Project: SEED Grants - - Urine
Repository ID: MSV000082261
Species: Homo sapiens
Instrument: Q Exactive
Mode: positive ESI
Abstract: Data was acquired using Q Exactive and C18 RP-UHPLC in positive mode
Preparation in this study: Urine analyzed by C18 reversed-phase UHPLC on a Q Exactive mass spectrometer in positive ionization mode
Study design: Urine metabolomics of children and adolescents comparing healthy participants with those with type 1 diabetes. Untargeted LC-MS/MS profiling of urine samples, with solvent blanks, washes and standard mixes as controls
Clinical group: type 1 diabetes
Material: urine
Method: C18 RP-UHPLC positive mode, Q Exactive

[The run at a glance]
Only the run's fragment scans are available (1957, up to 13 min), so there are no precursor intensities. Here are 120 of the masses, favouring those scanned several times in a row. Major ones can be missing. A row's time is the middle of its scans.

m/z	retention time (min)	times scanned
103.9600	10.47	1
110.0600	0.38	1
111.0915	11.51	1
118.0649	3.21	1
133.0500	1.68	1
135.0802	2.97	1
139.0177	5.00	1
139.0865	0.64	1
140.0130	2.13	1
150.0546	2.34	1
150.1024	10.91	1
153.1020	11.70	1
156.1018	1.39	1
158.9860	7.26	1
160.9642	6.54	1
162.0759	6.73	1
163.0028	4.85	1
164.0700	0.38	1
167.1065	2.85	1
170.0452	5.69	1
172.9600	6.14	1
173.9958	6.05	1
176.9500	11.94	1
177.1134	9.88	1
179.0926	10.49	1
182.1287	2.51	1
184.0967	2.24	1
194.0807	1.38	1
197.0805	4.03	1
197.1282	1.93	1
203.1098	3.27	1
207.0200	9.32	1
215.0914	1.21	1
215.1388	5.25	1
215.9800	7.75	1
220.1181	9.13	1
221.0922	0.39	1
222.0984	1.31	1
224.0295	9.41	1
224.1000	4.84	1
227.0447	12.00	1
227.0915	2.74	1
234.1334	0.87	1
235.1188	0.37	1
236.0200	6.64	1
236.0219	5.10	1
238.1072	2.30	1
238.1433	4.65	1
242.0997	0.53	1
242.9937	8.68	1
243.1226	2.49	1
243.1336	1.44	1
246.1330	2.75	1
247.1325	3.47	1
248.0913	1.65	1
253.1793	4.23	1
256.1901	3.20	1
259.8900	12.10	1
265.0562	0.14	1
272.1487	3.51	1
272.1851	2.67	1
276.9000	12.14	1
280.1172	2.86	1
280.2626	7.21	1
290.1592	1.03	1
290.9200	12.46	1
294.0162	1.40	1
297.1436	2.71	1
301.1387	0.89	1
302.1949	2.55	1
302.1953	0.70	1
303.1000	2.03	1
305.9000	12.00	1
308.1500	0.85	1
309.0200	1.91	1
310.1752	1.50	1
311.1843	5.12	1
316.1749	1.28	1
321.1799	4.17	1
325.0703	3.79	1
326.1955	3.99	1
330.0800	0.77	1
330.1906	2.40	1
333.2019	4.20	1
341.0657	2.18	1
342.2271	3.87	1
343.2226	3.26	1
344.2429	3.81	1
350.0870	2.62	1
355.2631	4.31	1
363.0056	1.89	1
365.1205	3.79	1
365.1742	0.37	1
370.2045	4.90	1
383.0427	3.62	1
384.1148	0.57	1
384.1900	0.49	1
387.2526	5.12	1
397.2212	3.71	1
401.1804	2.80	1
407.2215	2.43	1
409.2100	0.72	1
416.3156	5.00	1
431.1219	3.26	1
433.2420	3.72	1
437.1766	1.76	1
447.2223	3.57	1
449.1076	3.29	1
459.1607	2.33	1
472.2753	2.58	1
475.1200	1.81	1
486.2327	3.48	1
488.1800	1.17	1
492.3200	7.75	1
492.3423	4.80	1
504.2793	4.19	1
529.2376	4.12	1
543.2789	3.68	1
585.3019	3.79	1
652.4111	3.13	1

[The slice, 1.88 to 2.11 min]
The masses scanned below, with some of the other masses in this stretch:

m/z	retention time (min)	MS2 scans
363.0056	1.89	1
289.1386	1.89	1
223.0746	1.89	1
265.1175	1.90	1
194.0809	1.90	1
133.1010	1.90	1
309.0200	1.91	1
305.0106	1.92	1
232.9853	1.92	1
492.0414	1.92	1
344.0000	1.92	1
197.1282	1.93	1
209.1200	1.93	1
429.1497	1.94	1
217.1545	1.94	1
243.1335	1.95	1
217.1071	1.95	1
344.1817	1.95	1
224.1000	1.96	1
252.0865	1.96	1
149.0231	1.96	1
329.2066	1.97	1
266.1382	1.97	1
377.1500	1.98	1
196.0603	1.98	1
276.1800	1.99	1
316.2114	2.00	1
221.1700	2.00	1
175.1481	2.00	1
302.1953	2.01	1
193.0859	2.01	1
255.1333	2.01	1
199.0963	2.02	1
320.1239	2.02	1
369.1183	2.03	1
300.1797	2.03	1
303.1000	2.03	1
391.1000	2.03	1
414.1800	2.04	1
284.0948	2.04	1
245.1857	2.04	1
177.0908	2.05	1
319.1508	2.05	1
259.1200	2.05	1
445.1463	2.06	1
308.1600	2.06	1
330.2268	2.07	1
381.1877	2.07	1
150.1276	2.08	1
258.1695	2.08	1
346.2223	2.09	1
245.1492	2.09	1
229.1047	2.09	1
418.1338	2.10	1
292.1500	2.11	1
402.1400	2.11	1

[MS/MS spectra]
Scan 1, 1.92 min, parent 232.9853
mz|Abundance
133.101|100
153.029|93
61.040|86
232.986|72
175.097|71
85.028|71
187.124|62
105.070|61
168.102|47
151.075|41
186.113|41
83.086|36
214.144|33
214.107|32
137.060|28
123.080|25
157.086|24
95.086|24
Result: Neutral losses: SO3 to 153.029. Small ions: 85.028 C4H5O2+. Formula: undetermined. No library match.

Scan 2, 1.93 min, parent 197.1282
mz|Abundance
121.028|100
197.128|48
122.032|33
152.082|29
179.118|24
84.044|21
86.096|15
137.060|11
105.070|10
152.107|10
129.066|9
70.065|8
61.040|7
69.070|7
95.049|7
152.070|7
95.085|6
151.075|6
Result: Tentative composition C10H17N2O2+. Possibly formed in the source.

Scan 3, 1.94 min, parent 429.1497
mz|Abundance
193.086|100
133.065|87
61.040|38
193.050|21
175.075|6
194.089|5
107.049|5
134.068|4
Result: Tentative formulas, best first: C18H25N2O10+ 0.76. The first would be C18H24N2O10 as [M+H]+. Under C18H25N2O10+: assigned product ions: 193.086 C11H13O3+, 193.050 C10H9O4+, 175.075 C11H11O2+, 133.065 C9H9O+, 107.049 C7H7O+. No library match.

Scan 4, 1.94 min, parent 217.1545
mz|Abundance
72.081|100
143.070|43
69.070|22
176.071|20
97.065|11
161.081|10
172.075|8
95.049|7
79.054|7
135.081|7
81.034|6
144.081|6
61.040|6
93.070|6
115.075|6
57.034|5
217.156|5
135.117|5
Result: C10H21N2O3+; most likely C10H20N2O3 as [M+H]+. No structure assigned. Confidence 0.92. Class: Carboxylic acids and derivatives.
Peaks:
57.034 C3H5O+
69.070 C5H9+
72.081 C4H10N+
79.054 C6H7+
81.034 C5H5O+
93.070 C7H9+
95.049 C6H7O+
97.065 C6H9O+
115.075 C6H11O2+
135.081 C9H11O+
143.070 C7H11O3+ (C3H10N2 lost)
217.156 C10H21N2O3+ precursor

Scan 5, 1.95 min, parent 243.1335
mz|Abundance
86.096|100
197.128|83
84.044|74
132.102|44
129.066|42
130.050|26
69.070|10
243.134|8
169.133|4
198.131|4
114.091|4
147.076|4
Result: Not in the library, but it fragments like Pyroglutamylvaline (CC(C)C(NC(=O)C1CCC(=O)N1)C(=O)O) offset by +14.0157 = +CH2. That gives C11H18N2O4 ([M+H]+). Reads as one more CH2 (methylated form or homolog). The link is tentative.
Peaks:
69.070 C5H9+
84.044 C4H6NO+
86.096 C5H12N+
114.091 C6H12NO+
129.066 C5H9N2O2+
132.102 C6H14NO2+
169.133 C9H17N2O+ (C2H2O3 lost)
197.128 C10H17N2O2+ (CH2O2 lost)
243.134 C11H19N2O4+ precursor

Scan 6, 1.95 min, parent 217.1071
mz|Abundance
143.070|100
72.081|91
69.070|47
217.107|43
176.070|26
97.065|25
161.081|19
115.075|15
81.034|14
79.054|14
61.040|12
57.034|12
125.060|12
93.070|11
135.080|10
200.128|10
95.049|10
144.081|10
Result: Tentative composition C10H17O5+. Confidence 0.81.
Peaks:
57.034 C3H5O+
69.070 C5H9+
79.054 C6H7+
81.034 C5H5O+
93.070 C7H9+
95.049 C6H7O+
97.065 C6H9O+
115.075 C6H11O2+
125.060 C7H9O2+ (C3H8O3 lost)
135.080 C9H11O+
143.070 C7H11O3+ (C3H6O2 lost)
161.081 C7H13O4+ (C3H4O lost)
217.107 C10H17O5+ precursor

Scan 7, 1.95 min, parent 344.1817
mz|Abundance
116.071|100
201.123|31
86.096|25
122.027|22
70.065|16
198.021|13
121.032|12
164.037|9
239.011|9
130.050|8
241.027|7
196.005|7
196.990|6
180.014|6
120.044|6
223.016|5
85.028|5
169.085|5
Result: C15H26N3O6+; most likely C15H25N3O6 as [M+H]+. No structure assigned. Confidence 0.94. Class: Carboxylic acids and derivatives.
Peaks:
70.065 C4H8N+
85.028 C4H5O2+
86.096 C5H12N+
116.071 C5H10NO2+
120.044 C7H6NO+
130.050 C5H8NO3+
169.085 C9H13O3+
201.123 C9H17N2O3+

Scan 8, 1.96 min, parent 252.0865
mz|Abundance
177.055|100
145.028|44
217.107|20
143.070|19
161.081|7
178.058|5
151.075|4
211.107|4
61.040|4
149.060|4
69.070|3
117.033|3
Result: The ion is C12H14NO5+. Confidence 0.99.
Peaks:
143.070 C7H11O3+
145.028 C9H5O2+
151.075 C9H11O2+
177.055 C10H9O3+ (C2H5NO2 lost)

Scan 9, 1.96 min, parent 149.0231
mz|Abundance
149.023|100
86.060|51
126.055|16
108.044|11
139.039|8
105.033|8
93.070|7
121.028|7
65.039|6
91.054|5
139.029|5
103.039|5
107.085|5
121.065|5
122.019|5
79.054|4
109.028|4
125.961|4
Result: Tentative composition C8H5O3+.

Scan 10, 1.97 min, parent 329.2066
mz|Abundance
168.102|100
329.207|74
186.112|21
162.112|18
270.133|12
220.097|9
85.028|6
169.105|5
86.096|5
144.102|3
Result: C16H29N2O5+; most likely C16H28N2O5 as [M+H]+. No structure assigned. Confidence 0.82.
Candidates for C16H28N2O5 [M+H]+, with the chance of each:
C[N+](C)(C)CC(CC(=O)[O-])OC(=O)CCC(=O)N1CCCCC1 (in silico): 0.18
not listed: 0.82
Peaks:
85.028 C4H5O2+
86.096 C5H12N+
162.112 C7H16NO3+
168.102 C9H14NO2+
186.112 C9H16NO3+
270.133 C13H20NO5+ (C3H9N lost)
329.207 C16H29N2O5+ precursor

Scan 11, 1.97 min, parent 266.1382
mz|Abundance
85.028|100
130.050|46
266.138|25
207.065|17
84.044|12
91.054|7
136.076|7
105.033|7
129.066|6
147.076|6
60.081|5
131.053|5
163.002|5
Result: Formula C14H20NO4, ion [M]+. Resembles Benzoyl-carnitine (C[N+](C)(C)CC(CC(=O)O)OC(=O)c1ccccc1) but not peak for peak; possibly an isomer. Compound class: Benzene and substituted derivatives.
Peaks:
60.081 C3H10N+
85.028 C4H5O2+
105.033 C7H5O+
207.065 C11H11O4+ (C3H9N lost)
266.138 C14H20NO4+ precursor

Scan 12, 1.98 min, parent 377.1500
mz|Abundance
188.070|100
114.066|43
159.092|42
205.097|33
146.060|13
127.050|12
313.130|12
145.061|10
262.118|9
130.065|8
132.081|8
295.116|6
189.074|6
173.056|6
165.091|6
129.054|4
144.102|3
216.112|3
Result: Small ions: 159.092 C10H11N2+, 145.061 C5H9N2O3+, 132.081 C9H10N+, 130.065 C9H8N+, 127.050 C5H7N2O2+, 114.066 C4H8N3O+. Possible markers: 159.092 (tryptophan immonium). Formula: undetermined. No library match.

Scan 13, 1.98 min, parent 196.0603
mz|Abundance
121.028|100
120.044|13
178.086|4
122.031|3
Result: C9H10NO4+; most likely C9H9NO4 as [M+H]+. No structure assigned. Confidence 0.98.
Peaks:
120.044 C7H6NO+ (C2H4O3 lost)
121.028 C7H5O2+ (C2H5NO2 lost)

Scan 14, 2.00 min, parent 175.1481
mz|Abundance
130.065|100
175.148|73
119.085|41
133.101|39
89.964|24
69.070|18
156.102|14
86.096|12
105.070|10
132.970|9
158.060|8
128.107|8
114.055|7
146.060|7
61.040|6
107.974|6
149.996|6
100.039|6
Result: Neutral losses: C3H6 to 133.101, C4H8 to 119.085. Small ions: 133.101 C10H13+, 119.085 C9H11+, 105.070 C8H9+, 69.070 C5H9+. Formula: undetermined. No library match.

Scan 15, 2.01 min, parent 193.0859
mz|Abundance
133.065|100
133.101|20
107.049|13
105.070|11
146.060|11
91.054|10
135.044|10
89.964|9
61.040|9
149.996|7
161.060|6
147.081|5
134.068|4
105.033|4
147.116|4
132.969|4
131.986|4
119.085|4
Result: The ion is C11H13O3+. Confidence 1.00.
Peaks:
91.054 C7H7+
105.033 C7H5O+ (C4H8O2 lost)
105.070 C8H9+ (C3H4O3 lost)
107.049 C7H7O+ (C4H6O2 lost)
133.065 C9H9O+ (C2H4O2 lost)
135.044 C8H7O2+ (C3H6O lost)
147.081 C10H11O+ (CH2O2 lost)
161.060 C10H9O2+ (CH4O lost)

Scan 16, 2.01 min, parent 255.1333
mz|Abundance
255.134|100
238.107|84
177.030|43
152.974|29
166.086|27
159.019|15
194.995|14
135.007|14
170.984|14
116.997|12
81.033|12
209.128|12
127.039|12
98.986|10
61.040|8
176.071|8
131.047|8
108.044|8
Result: The ion is C12H19N2O4+. Confidence 0.98.
Peaks:
81.033 C5H5O+
108.044 C6H6NO+
127.039 C6H7O3+
166.086 C9H12NO2+ (C3H7NO2 lost)
176.071 C10H10NO2+
209.128 C11H17N2O2+ (CH2O2 lost)
238.107 C12H16NO4+ (NH3 lost)
255.134 C12H19N2O4+ precursor

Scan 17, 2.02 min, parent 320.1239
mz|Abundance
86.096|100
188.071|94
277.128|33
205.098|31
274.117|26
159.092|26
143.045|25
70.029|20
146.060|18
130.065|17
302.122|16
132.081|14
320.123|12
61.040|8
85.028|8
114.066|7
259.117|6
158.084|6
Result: C15H18N3O5+; most likely C15H17N3O5 as [M+H]+. No structure assigned. Confidence 0.96. Class: Carboxylic acids and derivatives.
Candidates for C15H17N3O5 [M+H]+, with the chance of each:
aspartyltryptophan, NC(CC(=O)O)C(=O)NC(Cc1c[nH]c2ccccc12)C(=O)O: 0.44
not listed: 0.56
Peaks:
70.029 C3H4NO+
85.028 C4H5O2+
86.096 C5H12N+
114.066 C4H8N3O+
130.065 C9H8N+
132.081 C9H10N+
143.045 C5H7N2O3+
146.060 C9H8NO+
159.092 C10H11N2+
188.071 C11H10NO2+
205.098 C11H13N2O2+
320.123 C15H18N3O5+ precursor

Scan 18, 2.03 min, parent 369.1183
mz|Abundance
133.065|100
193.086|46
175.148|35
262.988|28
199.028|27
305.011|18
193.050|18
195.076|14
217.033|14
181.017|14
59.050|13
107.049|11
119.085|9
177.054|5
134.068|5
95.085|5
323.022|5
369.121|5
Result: Tentative composition C17H21O9+. Confidence 0.57.
Peaks:
59.050 C3H7O+
95.085 C7H11+
107.049 C7H7O+
119.085 C9H11+
133.065 C9H9O+
175.148 C13H19+
177.054 C10H9O3+
193.050 C10H9O4+
193.086 C11H13O3+
217.033 C8H9O7+
369.121 C17H21O9+ precursor

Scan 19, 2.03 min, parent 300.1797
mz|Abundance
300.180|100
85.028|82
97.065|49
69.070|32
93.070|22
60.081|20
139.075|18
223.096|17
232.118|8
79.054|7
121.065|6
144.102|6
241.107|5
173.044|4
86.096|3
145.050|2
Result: [M+H]+ of CAR 8:2;O, C15H25NO5 (rule-based lipid annotation). The places of the oxygens and of any double bond are not determined.
Peaks:
60.081 C3H10N+
69.070 C5H9+
79.054 C6H7+
85.028 C4H5O2+
86.096 C5H12N+
93.070 C7H9+
97.065 C6H9O+
121.065 C8H9O+
139.075 C8H11O2+
144.102 C7H14NO2+
173.044 C7H9O5+
223.096 C12H15O4+
232.118 C10H18NO5+ (C5H8 lost)
241.107 C12H17O5+ (C3H9N lost)
300.180 C15H26NO5+ precursor

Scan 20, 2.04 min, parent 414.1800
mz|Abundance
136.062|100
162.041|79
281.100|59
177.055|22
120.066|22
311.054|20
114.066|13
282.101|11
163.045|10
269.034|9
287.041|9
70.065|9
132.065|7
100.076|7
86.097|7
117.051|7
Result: Small ions: 132.065 C5H10NO3+, 120.066 C4H10NO3+, 114.066 C4H8N3O+, 100.076 C5H10NO+, 86.097 C5H12N+, 70.065 C4H8N+. Tentative formulas, best first: C17H28N5O5S+ 0.16. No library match.

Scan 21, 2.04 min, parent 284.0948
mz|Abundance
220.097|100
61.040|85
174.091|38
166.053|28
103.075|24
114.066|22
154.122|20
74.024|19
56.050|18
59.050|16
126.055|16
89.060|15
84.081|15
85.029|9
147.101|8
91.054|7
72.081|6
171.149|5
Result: C13H18NO4S+; most likely C13H17NO4S as [M+H]+. No structure assigned. Confidence 0.97. Class: Carboxylic acids and derivatives.
Candidates for C13H17NO4S [M+H]+, with the chance of each:
4-methylsulfinyl-2-[(2-phenylacetyl)amino]butanoic acid, CS(=O)CCC(NC(=O)Cc1ccccc1)C(=O)O (in silico): 0.13
not listed: 0.87
Peaks:
56.050 C3H6N+
59.050 C3H7O+
72.081 C4H10N+
74.024 C2H4NO2+
84.081 C5H10N+
85.029 C4H5O2+
89.060 C4H9O2+
91.054 C7H7+
103.075 C5H11O2+
126.055 C6H8NO2+
147.101 C7H15O3+
154.122 C9H16NO+
166.053 C5H12NO3S+
174.091 C11H12NO+
220.097 C12H14NO3+ (CH4OS lost)

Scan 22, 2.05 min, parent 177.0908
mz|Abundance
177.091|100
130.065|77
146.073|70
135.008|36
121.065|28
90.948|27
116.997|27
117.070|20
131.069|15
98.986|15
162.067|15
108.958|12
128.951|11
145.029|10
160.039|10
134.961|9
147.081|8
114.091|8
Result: Tentative composition C11H13O2+.

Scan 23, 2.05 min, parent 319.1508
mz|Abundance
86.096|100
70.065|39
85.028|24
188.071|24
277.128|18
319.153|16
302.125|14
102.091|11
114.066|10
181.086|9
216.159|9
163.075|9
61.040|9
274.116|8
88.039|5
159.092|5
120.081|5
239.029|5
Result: Neutral losses: NH3 to 302.125. Tentative formulas, best first: C14H19N6O3+ 0.66; C13H23N2O7+ 0.34. The first would be C14H18N6O3 as [M+H]+. Under C14H19N6O3+: peaks explained: 302.125 C14H16N5O3+, 277.128 C13H17N4O3+, 188.071 C11H10NO2+, 181.086 C10H13O3+, 163.075 C10H11O2+, 159.092 C10H11N2+, 120.081 C8H10N+, 114.066 C4H8N3O+, 102.091 C5H12NO+, 88.039 C3H6NO2+, 86.096 C5H12N+, 85.028 C4H5O2+, 70.065 C4H8N+. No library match.

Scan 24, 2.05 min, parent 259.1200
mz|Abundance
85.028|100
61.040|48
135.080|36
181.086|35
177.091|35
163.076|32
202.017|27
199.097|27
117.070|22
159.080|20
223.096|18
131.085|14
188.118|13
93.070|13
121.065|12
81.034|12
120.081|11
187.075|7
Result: Small ions: 135.080 C9H11O+, 131.085 C10H11+, 120.081 C8H10N+, 117.070 C9H9+, 93.070 C7H9+, 85.028 C4H5O2+, 81.034 C5H5O+. Formula: undetermined. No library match.

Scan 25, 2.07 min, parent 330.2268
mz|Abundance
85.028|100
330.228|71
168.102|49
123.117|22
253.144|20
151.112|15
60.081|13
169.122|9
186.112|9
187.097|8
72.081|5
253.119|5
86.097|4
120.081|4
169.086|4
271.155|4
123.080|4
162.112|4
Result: Lipid: CAR 10:1;O (C17H31NO5, [M+H]+).
Peaks:
60.081 C3H10N+
72.081 C4H10N+
85.028 C4H5O2+
86.097 C5H12N+
120.081 C8H10N+
123.080 C8H11O+
123.117 C9H15+
151.112 C10H15O+
168.102 C9H14NO2+
169.086 C9H13O3+
169.122 C10H17O2+
186.112 C9H16NO3+
187.097 C9H15O4+
253.144 C14H21O4+
271.155 C14H23O5+ (C3H9N lost)
330.228 C17H32NO5+ precursor

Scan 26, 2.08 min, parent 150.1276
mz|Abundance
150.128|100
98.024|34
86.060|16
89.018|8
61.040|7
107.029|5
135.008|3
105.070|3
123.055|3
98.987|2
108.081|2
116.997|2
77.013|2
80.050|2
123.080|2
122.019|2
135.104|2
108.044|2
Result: Tentative composition C10H16N+. Another ion of the same compound would help confirm this.

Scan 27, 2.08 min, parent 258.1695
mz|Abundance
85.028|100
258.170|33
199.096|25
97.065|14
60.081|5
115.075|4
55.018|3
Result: [M+H]+ of CAR 6:1, C13H23NO4 (rule-based lipid annotation).
Peaks:
60.081 C3H10N+
85.028 C4H5O2+
97.065 C6H9O+
115.075 C6H11O2+
199.096 C10H15O4+ (C3H9N lost)
258.170 C13H24NO4+ precursor

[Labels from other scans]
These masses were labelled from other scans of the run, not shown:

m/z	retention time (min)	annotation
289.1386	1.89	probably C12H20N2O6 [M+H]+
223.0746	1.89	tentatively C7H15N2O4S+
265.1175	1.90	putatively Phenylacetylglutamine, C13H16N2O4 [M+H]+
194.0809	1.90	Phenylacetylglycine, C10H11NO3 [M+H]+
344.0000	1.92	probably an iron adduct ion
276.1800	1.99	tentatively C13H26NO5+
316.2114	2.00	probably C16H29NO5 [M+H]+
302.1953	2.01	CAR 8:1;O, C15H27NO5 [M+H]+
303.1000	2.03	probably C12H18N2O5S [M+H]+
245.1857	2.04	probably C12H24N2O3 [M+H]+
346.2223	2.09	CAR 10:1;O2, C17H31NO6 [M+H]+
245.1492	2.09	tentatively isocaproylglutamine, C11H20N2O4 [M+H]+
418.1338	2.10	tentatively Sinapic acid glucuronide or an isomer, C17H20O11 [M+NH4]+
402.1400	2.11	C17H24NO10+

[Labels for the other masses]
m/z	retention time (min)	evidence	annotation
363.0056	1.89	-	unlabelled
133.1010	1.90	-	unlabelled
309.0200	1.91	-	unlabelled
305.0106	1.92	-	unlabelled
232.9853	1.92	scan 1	unlabelled
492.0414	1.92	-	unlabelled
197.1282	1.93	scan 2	tentatively C10H17N2O2+
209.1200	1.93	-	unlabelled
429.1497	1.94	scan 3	unlabelled
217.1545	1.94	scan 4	probably C10H20N2O3 [M+H]+
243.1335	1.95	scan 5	probably C11H18N2O4 [M+H]+
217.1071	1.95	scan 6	tentatively C10H17O5+
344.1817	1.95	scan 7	probably C15H25N3O6 [M+H]+
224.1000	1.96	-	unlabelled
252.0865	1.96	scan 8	C12H14NO5+
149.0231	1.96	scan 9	tentatively C8H5O3+
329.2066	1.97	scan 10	probably C16H28N2O5 [M+H]+
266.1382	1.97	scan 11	tentatively Benzoyl-carnitine or an isomer, C14H20NO4 [M]+
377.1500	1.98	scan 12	unlabelled
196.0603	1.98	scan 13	probably C9H9NO4 [M+H]+
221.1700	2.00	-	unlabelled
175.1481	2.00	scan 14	unlabelled
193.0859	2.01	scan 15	C11H13O3+
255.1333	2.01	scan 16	C12H19N2O4+
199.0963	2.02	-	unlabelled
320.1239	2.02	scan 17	probably C15H17N3O5 [M+H]+
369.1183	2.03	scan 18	tentatively C17H21O9+
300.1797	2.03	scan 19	CAR 8:2;O, C15H25NO5 [M+H]+
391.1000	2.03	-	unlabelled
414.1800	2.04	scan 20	unlabelled
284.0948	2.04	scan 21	probably C13H17NO4S [M+H]+
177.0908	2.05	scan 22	tentatively C11H13O2+
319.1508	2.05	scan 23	unlabelled
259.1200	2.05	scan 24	unlabelled
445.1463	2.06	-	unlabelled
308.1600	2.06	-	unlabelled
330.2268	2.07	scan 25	CAR 10:1;O, C17H31NO5 [M+H]+
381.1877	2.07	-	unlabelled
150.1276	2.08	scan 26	tentatively C10H16N+
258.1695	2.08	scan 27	CAR 6:1, C13H23NO4 [M+H]+
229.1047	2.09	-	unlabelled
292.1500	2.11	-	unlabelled